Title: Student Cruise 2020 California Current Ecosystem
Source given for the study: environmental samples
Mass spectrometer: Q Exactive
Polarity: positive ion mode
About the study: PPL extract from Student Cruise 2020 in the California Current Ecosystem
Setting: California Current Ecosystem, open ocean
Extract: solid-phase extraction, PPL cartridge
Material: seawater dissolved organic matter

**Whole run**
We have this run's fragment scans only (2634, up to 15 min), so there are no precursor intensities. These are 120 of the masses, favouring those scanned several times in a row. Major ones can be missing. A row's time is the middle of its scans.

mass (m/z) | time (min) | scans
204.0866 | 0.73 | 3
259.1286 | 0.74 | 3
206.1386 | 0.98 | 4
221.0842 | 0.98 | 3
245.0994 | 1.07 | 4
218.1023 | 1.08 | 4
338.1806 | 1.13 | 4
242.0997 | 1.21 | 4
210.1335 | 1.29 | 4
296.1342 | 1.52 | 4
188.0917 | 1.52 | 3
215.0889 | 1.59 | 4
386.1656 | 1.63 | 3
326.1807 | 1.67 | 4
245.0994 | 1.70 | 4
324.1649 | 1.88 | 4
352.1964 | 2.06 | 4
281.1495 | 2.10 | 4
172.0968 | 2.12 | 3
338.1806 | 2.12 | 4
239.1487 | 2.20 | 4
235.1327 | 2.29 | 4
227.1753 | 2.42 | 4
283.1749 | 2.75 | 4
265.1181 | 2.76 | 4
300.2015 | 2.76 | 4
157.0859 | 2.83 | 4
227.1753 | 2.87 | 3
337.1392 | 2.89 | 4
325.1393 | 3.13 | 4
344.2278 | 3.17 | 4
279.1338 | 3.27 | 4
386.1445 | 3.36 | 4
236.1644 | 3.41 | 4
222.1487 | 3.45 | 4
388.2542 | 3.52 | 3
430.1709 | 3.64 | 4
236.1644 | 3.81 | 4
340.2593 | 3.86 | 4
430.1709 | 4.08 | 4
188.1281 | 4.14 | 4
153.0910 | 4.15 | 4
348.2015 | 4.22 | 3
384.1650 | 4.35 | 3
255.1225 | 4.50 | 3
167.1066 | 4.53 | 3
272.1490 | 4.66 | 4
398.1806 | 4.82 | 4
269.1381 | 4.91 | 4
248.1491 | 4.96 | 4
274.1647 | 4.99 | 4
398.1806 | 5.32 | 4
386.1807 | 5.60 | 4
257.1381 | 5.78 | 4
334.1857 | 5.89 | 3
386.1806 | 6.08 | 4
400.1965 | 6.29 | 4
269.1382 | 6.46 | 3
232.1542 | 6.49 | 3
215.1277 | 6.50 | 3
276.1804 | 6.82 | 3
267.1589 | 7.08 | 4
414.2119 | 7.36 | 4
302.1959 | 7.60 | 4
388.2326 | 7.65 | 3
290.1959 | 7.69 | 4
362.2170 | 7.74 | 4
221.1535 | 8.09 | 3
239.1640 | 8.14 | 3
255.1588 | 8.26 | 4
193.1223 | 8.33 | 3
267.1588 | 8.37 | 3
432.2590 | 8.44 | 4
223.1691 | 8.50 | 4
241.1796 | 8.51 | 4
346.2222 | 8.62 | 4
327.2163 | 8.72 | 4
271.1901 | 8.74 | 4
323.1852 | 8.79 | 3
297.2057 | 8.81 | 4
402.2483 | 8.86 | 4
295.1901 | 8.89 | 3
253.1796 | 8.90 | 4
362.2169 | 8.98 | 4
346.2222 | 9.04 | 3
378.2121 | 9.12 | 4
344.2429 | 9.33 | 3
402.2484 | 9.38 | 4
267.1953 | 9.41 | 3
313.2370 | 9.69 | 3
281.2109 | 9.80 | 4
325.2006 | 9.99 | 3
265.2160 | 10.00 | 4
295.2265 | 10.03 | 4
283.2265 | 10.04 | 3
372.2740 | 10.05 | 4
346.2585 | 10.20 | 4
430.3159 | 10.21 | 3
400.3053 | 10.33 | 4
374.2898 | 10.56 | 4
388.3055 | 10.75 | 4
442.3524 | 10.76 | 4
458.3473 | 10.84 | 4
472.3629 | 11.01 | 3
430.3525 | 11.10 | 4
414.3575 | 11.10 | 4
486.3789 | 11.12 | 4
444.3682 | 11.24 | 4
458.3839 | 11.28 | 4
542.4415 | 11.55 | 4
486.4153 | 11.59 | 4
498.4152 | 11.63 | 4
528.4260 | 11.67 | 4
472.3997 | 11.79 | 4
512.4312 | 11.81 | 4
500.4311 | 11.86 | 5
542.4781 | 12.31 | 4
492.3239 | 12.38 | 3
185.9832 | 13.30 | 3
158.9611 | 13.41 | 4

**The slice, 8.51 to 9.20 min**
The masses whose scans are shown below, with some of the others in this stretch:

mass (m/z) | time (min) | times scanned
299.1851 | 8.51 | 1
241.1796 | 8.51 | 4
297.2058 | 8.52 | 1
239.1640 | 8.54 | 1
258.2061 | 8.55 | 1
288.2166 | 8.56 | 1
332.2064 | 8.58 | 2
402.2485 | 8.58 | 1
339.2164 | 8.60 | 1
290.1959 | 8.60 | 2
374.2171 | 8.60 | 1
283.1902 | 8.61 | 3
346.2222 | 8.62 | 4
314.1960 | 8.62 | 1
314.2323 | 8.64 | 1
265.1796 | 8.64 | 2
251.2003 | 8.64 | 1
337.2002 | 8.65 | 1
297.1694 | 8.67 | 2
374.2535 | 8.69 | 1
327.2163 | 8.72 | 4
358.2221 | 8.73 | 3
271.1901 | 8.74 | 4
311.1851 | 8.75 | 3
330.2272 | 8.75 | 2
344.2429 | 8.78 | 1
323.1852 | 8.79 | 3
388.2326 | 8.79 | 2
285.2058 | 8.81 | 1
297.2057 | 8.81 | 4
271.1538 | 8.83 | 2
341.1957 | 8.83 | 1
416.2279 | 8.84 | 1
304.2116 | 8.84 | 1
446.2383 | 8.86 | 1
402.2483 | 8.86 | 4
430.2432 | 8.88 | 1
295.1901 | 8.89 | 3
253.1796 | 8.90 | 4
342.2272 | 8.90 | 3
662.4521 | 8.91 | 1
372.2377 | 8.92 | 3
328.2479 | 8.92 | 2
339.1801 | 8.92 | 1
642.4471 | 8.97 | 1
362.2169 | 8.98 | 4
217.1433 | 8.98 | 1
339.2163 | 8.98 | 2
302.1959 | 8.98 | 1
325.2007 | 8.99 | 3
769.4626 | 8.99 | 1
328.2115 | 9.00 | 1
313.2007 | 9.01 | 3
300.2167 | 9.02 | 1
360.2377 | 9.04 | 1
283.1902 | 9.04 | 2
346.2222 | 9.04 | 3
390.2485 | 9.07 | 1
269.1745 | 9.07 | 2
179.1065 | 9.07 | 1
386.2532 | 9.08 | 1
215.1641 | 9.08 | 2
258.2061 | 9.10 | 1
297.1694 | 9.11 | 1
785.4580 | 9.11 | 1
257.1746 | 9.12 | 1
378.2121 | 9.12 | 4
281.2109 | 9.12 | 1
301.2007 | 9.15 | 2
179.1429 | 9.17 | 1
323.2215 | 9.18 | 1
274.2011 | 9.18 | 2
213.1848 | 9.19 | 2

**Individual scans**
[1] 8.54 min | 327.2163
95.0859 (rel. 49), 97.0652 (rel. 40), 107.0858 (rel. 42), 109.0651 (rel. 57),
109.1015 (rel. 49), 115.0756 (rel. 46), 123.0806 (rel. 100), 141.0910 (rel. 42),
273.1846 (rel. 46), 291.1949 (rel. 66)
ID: Likely formula C18H30O5 ([M+H]+, ion C18H31O5+).
Peaks: 95.0859 C7H11+; 97.0652 C6H9O+; 107.0858 C8H11+; 109.0651 C7H9O+; 109.1015 C8H13+; 115.0756 C6H11O2+; 141.0910 C8H13O2+; 273.1846 C18H25O2+; 291.1949 C18H27O3+

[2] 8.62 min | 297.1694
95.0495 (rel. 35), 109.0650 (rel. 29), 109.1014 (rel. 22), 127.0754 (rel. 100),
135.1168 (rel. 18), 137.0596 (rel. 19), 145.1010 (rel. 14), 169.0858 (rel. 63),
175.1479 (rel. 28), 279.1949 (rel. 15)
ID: The ion is C16H25O5+.
Peaks: 95.0495 C6H7O+; 109.0650 C7H9O+; 109.1014 C8H13+; 127.0754 C7H11O2+; 135.1168 C10H15+; 137.0596 C8H9O2+; 145.1010 C11H13+; 169.0858 C9H13O3+; 175.1479 C13H19+

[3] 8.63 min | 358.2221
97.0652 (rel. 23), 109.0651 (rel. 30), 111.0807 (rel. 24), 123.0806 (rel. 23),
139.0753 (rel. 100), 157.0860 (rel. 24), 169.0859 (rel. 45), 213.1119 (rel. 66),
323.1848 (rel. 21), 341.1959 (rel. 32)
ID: Likely formula C18H28O6 ([M+NH4]+, ion C18H32NO6+).
Peaks: 97.0652 C6H9O+; 109.0651 C7H9O+; 111.0807 C7H11O+; 139.0753 C8H11O2+; 157.0860 C8H13O3+; 169.0859 C9H13O3+; 213.1119 C11H17O4+; 323.1848 C18H27O5+; 341.1959 C18H29O6+

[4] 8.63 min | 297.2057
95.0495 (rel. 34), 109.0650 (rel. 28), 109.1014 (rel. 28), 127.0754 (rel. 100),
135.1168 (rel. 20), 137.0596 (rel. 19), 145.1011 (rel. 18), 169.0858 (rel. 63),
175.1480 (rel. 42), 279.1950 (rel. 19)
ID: Ion formula probably C17H29O4+.
Peaks: 95.0495 C6H7O+; 109.0650 C7H9O+; 109.1014 C8H13+; 127.0754 C7H11O2+; 135.1168 C10H15+; 137.0596 C8H9O2+; 145.1011 C11H13+; 169.0858 C9H13O3+; 175.1480 C13H19+; 279.1950 C17H27O3+

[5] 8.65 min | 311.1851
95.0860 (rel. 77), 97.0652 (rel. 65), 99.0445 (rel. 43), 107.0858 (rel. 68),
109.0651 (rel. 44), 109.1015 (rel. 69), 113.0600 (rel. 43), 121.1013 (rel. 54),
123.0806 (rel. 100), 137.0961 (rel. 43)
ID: The ion is C17H27O5+.
Peaks: 95.0860 C7H11+; 97.0652 C6H9O+; 99.0445 C5H7O2+; 107.0858 C8H11+; 109.0651 C7H9O+; 109.1015 C8H13+; 113.0600 C6H9O2+

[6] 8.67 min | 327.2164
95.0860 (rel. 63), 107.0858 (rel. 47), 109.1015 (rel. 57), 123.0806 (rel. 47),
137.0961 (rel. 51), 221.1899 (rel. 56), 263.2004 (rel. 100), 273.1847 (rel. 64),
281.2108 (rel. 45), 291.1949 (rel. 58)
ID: The ion is C18H31O5+.
Peaks: 95.0860 C7H11+; 107.0858 C8H11+; 109.1015 C8H13+; 221.1899 C15H25O+; 263.2004 C17H27O2+; 273.1847 C18H25O2+; 281.2108 C17H29O3+; 291.1949 C18H27O3+

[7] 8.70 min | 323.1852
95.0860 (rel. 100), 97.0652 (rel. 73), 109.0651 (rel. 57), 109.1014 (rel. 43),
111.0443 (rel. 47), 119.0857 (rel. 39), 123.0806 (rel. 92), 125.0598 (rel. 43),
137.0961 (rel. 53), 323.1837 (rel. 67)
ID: The ion is C18H27O5+.
Peaks: 95.0860 C7H11+; 97.0652 C6H9O+; 109.0651 C7H9O+; 109.1014 C8H13+; 111.0443 C6H7O2+; 119.0857 C9H11+; 125.0598 C7H9O2+; 323.1837 C18H27O5+ (precursor)

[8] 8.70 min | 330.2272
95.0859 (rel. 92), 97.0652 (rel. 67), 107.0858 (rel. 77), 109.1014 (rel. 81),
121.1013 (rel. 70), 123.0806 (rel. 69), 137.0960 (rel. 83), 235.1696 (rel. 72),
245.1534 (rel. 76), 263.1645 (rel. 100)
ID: The ion is C17H32NO5+.
Peaks: 95.0859 C7H11+; 97.0652 C6H9O+; 107.0858 C8H11+; 109.1014 C8H13+; 235.1696 C15H23O2+; 245.1534 C16H21O2+; 263.1645 C16H23O3+

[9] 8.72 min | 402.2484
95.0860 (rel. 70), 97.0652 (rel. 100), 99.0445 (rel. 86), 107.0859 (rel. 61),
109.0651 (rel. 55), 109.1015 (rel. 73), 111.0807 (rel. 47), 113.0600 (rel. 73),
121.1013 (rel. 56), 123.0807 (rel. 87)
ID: Likely formula C20H32O7 ([M+NH4]+, ion C20H36NO7+).
Peaks: 95.0860 C7H11+; 97.0652 C6H9O+; 99.0445 C5H7O2+; 107.0859 C8H11+; 109.0651 C7H9O+; 109.1015 C8H13+; 111.0807 C7H11O+; 113.0600 C6H9O2+

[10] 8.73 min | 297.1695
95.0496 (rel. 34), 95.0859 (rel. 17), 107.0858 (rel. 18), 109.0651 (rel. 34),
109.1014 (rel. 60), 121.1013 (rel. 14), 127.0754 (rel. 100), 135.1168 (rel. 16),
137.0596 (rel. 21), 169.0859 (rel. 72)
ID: The ion is C16H25O5+.
Peaks: 95.0496 C6H7O+; 95.0859 C7H11+; 107.0858 C8H11+; 109.0651 C7H9O+; 109.1014 C8H13+; 127.0754 C7H11O2+; 135.1168 C10H15+; 137.0596 C8H9O2+; 169.0859 C9H13O3+

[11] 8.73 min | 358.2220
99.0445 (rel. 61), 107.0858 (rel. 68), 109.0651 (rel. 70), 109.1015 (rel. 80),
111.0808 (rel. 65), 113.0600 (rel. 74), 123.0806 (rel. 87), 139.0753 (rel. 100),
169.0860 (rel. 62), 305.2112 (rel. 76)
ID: The ion is C18H32NO6+.
Peaks: 99.0445 C5H7O2+; 107.0858 C8H11+; 109.0651 C7H9O+; 109.1015 C8H13+; 111.0808 C7H11O+; 113.0600 C6H9O2+; 139.0753 C8H11O2+; 169.0860 C9H13O3+

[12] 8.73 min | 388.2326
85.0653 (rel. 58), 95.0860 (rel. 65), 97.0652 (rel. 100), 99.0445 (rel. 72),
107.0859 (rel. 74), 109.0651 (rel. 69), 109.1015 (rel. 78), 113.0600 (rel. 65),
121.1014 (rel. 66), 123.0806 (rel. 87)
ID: Ion formula probably C19H34NO7+.
Peaks: 85.0653 C5H9O+; 95.0860 C7H11+; 97.0652 C6H9O+; 99.0445 C5H7O2+; 107.0859 C8H11+; 109.0651 C7H9O+; 109.1015 C8H13+; 113.0600 C6H9O2+

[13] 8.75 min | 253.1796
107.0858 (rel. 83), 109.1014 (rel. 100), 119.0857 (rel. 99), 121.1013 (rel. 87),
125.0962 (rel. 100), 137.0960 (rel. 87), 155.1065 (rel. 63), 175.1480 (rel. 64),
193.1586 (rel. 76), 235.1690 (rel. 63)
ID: The ion is C15H25O3+.
Peaks: 107.0858 C8H11+; 109.1014 C8H13+; 119.0857 C9H11+; 125.0962 C8H13O+; 155.1065 C9H15O2+; 175.1480 C13H19+; 193.1586 C13H21O+; 235.1690 C15H23O2+

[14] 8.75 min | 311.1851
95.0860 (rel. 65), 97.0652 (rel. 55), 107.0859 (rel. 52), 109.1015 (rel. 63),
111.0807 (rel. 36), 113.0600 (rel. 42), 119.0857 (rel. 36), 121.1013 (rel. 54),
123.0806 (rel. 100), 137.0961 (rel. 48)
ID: The ion is C17H27O5+.
Peaks: 95.0860 C7H11+; 97.0652 C6H9O+; 107.0859 C8H11+; 109.1015 C8H13+; 111.0807 C7H11O+; 113.0600 C6H9O2+; 119.0857 C9H11+

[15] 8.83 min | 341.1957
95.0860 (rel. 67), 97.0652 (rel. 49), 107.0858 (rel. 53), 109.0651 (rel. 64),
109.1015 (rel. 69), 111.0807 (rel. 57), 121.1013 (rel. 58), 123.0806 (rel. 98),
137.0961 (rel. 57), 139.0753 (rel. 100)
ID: Ion formula probably C18H29O6+.
Peaks: 95.0860 C7H11+; 97.0652 C6H9O+; 107.0858 C8H11+; 109.0651 C7H9O+; 109.1015 C8H13+; 111.0807 C7H11O+; 139.0753 C8H11O2+

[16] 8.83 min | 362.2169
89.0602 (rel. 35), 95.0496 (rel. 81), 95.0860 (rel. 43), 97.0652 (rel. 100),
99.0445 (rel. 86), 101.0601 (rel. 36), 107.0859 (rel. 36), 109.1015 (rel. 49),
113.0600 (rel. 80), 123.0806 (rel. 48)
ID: Likely formula C17H28O7 ([M+NH4]+, ion C17H32NO7+).
Peaks: 89.0602 C4H9O2+; 95.0496 C6H7O+; 95.0860 C7H11+; 97.0652 C6H9O+; 99.0445 C5H7O2+; 101.0601 C5H9O2+; 107.0859 C8H11+; 109.1015 C8H13+; 113.0600 C6H9O2+

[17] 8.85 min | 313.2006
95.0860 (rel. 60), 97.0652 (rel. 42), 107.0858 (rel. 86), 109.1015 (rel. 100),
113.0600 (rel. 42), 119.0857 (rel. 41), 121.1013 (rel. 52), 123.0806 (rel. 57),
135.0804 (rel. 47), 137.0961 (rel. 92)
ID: Likely formula C17H28O5 ([M+H]+, ion C17H29O5+).
Peaks: 95.0860 C7H11+; 97.0652 C6H9O+; 107.0858 C8H11+; 109.1015 C8H13+; 113.0600 C6H9O2+; 119.0857 C9H11+; 135.0804 C9H11O+

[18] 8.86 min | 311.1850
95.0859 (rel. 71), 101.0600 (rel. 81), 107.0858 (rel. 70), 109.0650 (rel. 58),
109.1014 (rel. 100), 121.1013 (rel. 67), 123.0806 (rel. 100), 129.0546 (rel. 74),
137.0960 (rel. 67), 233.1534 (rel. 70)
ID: The ion is C17H27O5+. A better scan would help confirm this.
Peaks: 95.0859 C7H11+; 101.0600 C5H9O2+; 107.0858 C8H11+; 109.0650 C7H9O+; 109.1014 C8H13+; 129.0546 C6H9O3+; 233.1534 C15H21O2+

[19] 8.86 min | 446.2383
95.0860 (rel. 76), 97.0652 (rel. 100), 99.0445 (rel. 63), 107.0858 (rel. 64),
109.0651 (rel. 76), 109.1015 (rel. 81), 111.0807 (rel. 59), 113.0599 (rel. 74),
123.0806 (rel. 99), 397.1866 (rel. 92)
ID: Likely formula C21H32O9 ([M+NH4]+, ion C21H36NO9+).
Peaks: 95.0860 C7H11+; 97.0652 C6H9O+; 99.0445 C5H7O2+; 107.0858 C8H11+; 109.0651 C7H9O+; 109.1015 C8H13+; 111.0807 C7H11O+; 113.0599 C6H9O2+; 397.1866 C20H29O8+

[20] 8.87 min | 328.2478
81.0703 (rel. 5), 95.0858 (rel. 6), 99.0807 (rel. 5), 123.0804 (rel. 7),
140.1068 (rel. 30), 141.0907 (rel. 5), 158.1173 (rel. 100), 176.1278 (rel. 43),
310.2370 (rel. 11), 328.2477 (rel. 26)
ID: Level 3: C18H33NO4 | [M+H]+ | CC(C)CC1NC(=O)CCCCCCCC(C)OC(=O)CC1O or isomer.
Peaks: 140.1068 C8H14NO+; 158.1173 C8H16NO2+; 176.1278 C8H18NO3+; 310.2370 C18H32NO3+; 328.2477 C18H34NO4+ (precursor)

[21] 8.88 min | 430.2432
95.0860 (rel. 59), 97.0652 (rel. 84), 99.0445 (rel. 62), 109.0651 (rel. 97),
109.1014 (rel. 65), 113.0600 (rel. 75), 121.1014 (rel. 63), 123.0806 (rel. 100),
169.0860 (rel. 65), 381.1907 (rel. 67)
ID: Likely formula C21H32O8 ([M+NH4]+, ion C21H36NO8+).
Peaks: 95.0860 C7H11+; 97.0652 C6H9O+; 99.0445 C5H7O2+; 109.0651 C7H9O+; 109.1014 C8H13+; 113.0600 C6H9O2+; 169.0860 C9H13O3+; 381.1907 C20H29O7+

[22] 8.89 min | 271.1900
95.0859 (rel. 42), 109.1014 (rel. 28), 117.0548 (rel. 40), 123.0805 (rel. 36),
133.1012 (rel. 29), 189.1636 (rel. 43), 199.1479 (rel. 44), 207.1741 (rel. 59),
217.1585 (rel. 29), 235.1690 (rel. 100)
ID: Likely formula C15H26O4 ([M+H]+, ion C15H27O4+).
Peaks: 95.0859 C7H11+; 109.1014 C8H13+; 117.0548 C5H9O3+; 189.1636 C14H21+; 199.1479 C15H19+; 207.1741 C14H23O+; 217.1585 C15H21O+; 235.1690 C15H23O2+

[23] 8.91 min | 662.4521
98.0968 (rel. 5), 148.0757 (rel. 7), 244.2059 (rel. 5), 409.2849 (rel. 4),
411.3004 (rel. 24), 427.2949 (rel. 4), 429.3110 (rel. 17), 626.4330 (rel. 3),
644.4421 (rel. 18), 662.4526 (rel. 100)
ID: Ion formula probably C40H60N3O5+.
Peaks: 98.0968 C6H12N+; 148.0757 C9H10NO+; 244.2059 C17H26N+; 409.2849 C26H37N2O2+; 411.3004 C26H39N2O2+; 427.2949 C26H39N2O3+; 429.3110 C26H41N2O3+; 626.4330 C40H56N3O3+; 644.4421 C40H58N3O4+; 662.4526 C40H60N3O5+ (precursor)

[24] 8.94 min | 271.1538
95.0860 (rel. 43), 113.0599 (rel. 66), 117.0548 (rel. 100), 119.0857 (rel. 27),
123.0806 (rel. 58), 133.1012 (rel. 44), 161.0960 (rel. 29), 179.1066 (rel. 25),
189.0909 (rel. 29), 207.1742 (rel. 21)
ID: Likely formula C14H22O5 ([M+H]+, ion C14H23O5+).
Peaks: 95.0860 C7H11+; 113.0599 C6H9O2+; 117.0548 C5H9O3+; 119.0857 C9H11+; 161.0960 C11H13O+; 179.1066 C11H15O2+; 189.0909 C12H13O2+

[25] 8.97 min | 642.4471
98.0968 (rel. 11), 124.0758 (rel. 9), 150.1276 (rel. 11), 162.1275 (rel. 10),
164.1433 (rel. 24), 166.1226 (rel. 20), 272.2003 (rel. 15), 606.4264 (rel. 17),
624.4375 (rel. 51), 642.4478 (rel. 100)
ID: Ion formula probably C37H60N3O6+.
Peaks: 98.0968 C6H12N+; 124.0758 C7H10NO+; 150.1276 C10H16N+; 162.1275 C11H16N+; 164.1433 C11H18N+; 166.1226 C10H16NO+; 272.2003 C18H26NO+; 606.4264 C37H56N3O4+; 624.4375 C37H58N3O5+; 642.4478 C37H60N3O6+ (precursor)

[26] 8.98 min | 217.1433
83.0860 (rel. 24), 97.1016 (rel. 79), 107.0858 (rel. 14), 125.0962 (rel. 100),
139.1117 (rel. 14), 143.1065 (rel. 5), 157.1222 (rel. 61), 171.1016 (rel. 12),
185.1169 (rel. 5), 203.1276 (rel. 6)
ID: [M+H]+ of C11H20O4; best candidate, uncertain: Dimethyl azelate, COC(=O)CCCCCCCC(=O)OC. Likely class: Fatty Acyls.
Peaks: 83.0860 C6H11+; 97.1016 C7H13+; 107.0858 C8H11+; 125.0962 C8H13O+; 139.1117 C9H15O+; 143.1065 C8H15O2+; 157.1222 C9H17O2+; 171.1016 C9H15O3+; 185.1169 C10H17O3+; 203.1276 C10H19O4+
Ranked candidates for C11H20O4 [M+H]+: Dimethyl azelate, COC(=O)CCCCCCCC(=O)OC 0.69; 10-Methoxy-10-oxodecanoic acid, COC(=O)CCCCCCCCC(=O)O 0.04; none of these 0.27

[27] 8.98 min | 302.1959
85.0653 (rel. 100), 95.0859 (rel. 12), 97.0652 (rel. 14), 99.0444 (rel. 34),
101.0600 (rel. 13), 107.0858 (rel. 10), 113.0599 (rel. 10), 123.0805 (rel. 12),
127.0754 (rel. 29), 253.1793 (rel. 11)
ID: Likely formula C15H24O5 ([M+NH4]+, ion C15H28NO5+).
Peaks: 85.0653 C5H9O+; 95.0859 C7H11+; 97.0652 C6H9O+; 99.0444 C5H7O2+; 101.0600 C5H9O2+; 107.0858 C8H11+; 113.0599 C6H9O2+; 127.0754 C7H11O2+

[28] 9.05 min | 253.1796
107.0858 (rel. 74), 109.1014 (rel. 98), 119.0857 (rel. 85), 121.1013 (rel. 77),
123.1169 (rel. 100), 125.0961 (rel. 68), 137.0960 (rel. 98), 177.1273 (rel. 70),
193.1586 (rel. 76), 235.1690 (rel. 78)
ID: The ion is C15H25O3+.
Peaks: 107.0858 C8H11+; 109.1014 C8H13+; 119.0857 C9H11+; 123.1169 C9H15+; 125.0961 C8H13O+; 177.1273 C12H17O+; 193.1586 C13H21O+; 235.1690 C15H23O2+

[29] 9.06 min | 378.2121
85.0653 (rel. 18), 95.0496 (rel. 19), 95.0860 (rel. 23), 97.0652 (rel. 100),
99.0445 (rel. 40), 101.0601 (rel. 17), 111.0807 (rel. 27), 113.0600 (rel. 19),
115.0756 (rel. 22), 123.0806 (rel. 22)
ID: The ion is C17H32NO8+.
Peaks: 85.0653 C5H9O+; 95.0496 C6H7O+; 95.0860 C7H11+; 97.0652 C6H9O+; 99.0445 C5H7O2+; 101.0601 C5H9O2+; 111.0807 C7H11O+; 113.0600 C6H9O2+; 115.0756 C6H11O2+
Ranked candidates for C17H28O8 [M+NH4]+: C(OCC(COCC1CO1)(COCC1CO1)COCC1CO1)C1CO1 0.17; none of these 0.83

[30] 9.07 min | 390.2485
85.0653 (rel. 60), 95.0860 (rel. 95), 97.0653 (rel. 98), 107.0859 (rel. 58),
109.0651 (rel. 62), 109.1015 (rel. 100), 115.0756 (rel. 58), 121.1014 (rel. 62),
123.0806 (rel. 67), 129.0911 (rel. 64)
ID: Likely formula C19H32O7 ([M+NH4]+, ion C19H36NO7+).
Peaks: 85.0653 C5H9O+; 95.0860 C7H11+; 97.0653 C6H9O+; 107.0859 C8H11+; 109.0651 C7H9O+; 109.1015 C8H13+; 115.0756 C6H11O2+; 129.0911 C7H13O2+

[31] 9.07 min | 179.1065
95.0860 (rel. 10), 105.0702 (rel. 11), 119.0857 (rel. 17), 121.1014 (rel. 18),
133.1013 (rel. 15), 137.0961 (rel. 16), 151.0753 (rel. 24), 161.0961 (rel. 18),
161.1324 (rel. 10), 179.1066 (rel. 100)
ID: The ion is C11H15O2+.
Peaks: 95.0860 C7H11+; 105.0702 C8H9+; 119.0857 C9H11+; 151.0753 C9H11O2+; 161.0961 C11H13O+; 179.1066 C11H15O2+ (precursor)

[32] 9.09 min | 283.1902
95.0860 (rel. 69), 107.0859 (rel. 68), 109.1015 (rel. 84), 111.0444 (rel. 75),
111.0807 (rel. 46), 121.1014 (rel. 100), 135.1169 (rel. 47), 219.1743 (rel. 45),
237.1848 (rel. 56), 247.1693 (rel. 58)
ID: Level 3: related to the [M+H-H2O]+ ion of Dihydroartemisinin, CC1CCC2C(C)C(O)OC3OC4(C)CCC1C32OO4, with +CH4 (+16.0313 Da). Ion formula C16H27O4+. The scaffold is a hypothesis.
Peaks: 95.0860 C7H11+; 107.0859 C8H11+; 109.1015 C8H13+; 111.0807 C7H11O+; 135.1169 C10H15+; 219.1743 C15H23O+; 237.1848 C15H25O2+; 247.1693 C16H23O2+

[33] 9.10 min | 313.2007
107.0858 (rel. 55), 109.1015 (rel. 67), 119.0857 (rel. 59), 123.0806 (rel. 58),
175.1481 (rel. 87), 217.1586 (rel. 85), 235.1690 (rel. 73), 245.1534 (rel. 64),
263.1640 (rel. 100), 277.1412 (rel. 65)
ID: Likely formula C17H28O5 ([M+H]+, ion C17H29O5+).
Peaks: 107.0858 C8H11+; 109.1015 C8H13+; 119.0857 C9H11+; 175.1481 C13H19+; 217.1586 C15H21O+; 235.1690 C15H23O2+; 245.1534 C16H21O2+; 263.1640 C16H23O3+

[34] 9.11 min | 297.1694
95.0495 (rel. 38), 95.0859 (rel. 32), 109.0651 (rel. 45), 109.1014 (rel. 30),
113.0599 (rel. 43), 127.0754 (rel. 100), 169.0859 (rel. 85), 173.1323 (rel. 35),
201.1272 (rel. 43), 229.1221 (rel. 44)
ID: The ion is C16H25O5+.
Peaks: 95.0495 C6H7O+; 95.0859 C7H11+; 109.0651 C7H9O+; 109.1014 C8H13+; 113.0599 C6H9O2+; 127.0754 C7H11O2+; 169.0859 C9H13O3+; 173.1323 C13H17+; 201.1272 C14H17O+; 229.1221 C15H17O2+

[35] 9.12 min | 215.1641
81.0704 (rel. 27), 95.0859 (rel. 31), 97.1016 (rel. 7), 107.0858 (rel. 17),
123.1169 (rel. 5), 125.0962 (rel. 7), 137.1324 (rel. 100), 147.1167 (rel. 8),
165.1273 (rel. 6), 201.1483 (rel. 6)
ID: Likely formula C12H22O3 ([M+H]+, ion C12H23O3+).
Peaks: 81.0704 C6H9+; 95.0859 C7H11+; 97.1016 C7H13+; 107.0858 C8H11+; 123.1169 C9H15+; 125.0962 C8H13O+; 137.1324 C10H17+; 147.1167 C11H15+; 165.1273 C11H17O+; 201.1483 C11H21O3+

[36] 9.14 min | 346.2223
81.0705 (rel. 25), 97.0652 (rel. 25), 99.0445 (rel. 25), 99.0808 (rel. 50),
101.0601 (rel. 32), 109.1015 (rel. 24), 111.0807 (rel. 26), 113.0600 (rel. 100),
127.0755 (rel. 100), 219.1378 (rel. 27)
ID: The ion is C17H32NO6+.
Peaks: 81.0705 C6H9+; 97.0652 C6H9O+; 99.0445 C5H7O2+; 99.0808 C6H11O+; 101.0601 C5H9O2+; 109.1015 C8H13+; 111.0807 C7H11O+; 113.0600 C6H9O2+; 127.0755 C7H11O2+; 219.1378 C14H19O2+

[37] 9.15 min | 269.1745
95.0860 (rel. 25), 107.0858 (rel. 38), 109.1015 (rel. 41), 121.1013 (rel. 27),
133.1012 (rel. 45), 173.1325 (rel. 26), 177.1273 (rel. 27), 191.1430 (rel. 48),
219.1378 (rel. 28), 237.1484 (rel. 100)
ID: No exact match. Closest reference: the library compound, CC1=C2C3OC(=O)C(C)(O)C3CCC2(C)CCC1=O ([M+H]+ 265.1434), shifted by +4.0313 (+H4). That gives C15H24O4 ([M+H]+). Treat the relationship as a lead only.
Peaks: 95.0860 C7H11+; 107.0858 C8H11+; 109.1015 C8H13+; 173.1325 C13H17+; 177.1273 C12H17O+; 191.1430 C13H19O+; 219.1378 C14H19O2+; 237.1484 C14H21O3+

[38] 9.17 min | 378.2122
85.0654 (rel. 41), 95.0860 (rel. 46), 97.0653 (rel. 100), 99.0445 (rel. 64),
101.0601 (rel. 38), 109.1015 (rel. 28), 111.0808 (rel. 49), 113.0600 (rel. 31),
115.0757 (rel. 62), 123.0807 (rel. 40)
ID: The ion is C17H32NO8+.
Peaks: 85.0654 C5H9O+; 95.0860 C7H11+; 97.0653 C6H9O+; 99.0445 C5H7O2+; 101.0601 C5H9O2+; 109.1015 C8H13+; 111.0808 C7H11O+; 113.0600 C6H9O2+; 115.0757 C6H11O2+
Ranked candidates for C17H28O8 [M+NH4]+: C(OCC(COCC1CO1)(COCC1CO1)COCC1CO1)C1CO1 0.17; none of these 0.83

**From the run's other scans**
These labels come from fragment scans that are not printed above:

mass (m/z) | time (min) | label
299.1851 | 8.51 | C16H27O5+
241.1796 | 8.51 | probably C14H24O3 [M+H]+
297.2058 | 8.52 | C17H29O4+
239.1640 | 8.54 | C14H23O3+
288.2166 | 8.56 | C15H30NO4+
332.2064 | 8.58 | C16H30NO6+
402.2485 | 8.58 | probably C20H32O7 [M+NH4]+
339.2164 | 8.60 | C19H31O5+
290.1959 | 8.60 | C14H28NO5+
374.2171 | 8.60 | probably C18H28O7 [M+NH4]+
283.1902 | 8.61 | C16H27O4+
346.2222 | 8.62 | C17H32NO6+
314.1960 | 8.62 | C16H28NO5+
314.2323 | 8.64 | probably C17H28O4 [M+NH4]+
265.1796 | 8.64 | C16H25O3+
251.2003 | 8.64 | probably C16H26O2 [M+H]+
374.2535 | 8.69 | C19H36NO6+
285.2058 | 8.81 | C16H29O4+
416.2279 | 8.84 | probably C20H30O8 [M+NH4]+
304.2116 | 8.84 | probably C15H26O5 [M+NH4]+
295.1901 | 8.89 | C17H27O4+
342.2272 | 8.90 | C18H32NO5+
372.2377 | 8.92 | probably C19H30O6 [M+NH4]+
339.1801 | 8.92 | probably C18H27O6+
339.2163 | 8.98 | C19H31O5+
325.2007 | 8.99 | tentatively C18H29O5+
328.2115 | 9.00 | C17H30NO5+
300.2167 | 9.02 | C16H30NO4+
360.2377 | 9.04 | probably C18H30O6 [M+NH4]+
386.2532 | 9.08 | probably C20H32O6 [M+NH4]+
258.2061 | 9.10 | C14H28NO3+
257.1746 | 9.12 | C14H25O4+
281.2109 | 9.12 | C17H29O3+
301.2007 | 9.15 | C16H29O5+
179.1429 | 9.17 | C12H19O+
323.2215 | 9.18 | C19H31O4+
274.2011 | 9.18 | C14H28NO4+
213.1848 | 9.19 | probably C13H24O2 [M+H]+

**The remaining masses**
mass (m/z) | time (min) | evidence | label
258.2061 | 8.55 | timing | probably [M+NH4]+ of the molecule that gives 241.1796 (C14H24O3)
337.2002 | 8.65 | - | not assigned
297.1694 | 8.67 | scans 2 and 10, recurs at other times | C16H25O5+ (perhaps background, or a peak's tail)
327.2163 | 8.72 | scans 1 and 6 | probably C18H30O5 [M+H]+
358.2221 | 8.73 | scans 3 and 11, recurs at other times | probably C18H28O6 [M+NH4]+ (perhaps background, or a peak's tail)
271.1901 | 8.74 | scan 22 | probably C15H26O4 [M+H]+
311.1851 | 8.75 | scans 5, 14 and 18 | C17H27O5+
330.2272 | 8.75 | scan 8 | C17H32NO5+
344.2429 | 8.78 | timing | probably [M+NH4]+ of the molecule that gives 327.2163 (C18H30O5)
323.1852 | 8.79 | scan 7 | C18H27O5+
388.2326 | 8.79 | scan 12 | tentatively C19H34NO7+
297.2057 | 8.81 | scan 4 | tentatively C17H29O4+
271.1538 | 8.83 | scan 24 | probably C14H22O5 [M+H]+
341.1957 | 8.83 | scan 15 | tentatively C18H29O6+
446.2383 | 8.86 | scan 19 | probably C21H32O9 [M+NH4]+
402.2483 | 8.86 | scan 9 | probably C20H32O7 [M+NH4]+
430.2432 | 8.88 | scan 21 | probably C21H32O8 [M+NH4]+
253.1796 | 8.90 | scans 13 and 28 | C15H25O3+
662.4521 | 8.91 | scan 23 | tentatively C40H60N3O5+
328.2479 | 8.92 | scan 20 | tentatively CC(C)CC1NC(=O)CCCCCCCC(C)OC(=O)CC1O or an isomer, C18H33NO4 [M+H]+
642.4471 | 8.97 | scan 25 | tentatively C37H60N3O6+
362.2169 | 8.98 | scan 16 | probably C17H28O7 [M+NH4]+
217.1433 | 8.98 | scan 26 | tentatively Dimethyl azelate, C11H20O4 [M+H]+
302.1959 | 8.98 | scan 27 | probably C15H24O5 [M+NH4]+
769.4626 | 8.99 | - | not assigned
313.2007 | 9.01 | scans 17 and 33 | probably C17H28O5 [M+H]+
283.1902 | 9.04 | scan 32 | C16H27O4+
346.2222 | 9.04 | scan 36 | C17H32NO6+
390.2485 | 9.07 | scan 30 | probably C19H32O7 [M+NH4]+
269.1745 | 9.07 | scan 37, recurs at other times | probably C15H24O4 [M+H]+ (perhaps background, or a peak's tail)
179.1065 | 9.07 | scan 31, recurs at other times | C11H15O2+ (perhaps background, or a peak's tail)
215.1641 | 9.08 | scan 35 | probably C12H22O3 [M+H]+
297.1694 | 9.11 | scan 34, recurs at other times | C16H25O5+ (perhaps background, or a peak's tail)
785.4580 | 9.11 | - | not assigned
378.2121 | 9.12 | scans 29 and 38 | C17H32NO8+

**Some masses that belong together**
- At 8.51 min, 2 masses probably come from one molecule, C14H24O3: 241.1796 [M+H]+ and 258.2061 [M+NH4]+.
- At 8.72 min, 2 masses probably come from one molecule, C18H30O5: 327.2163 [M+H]+ and 344.2429 [M+NH4]+.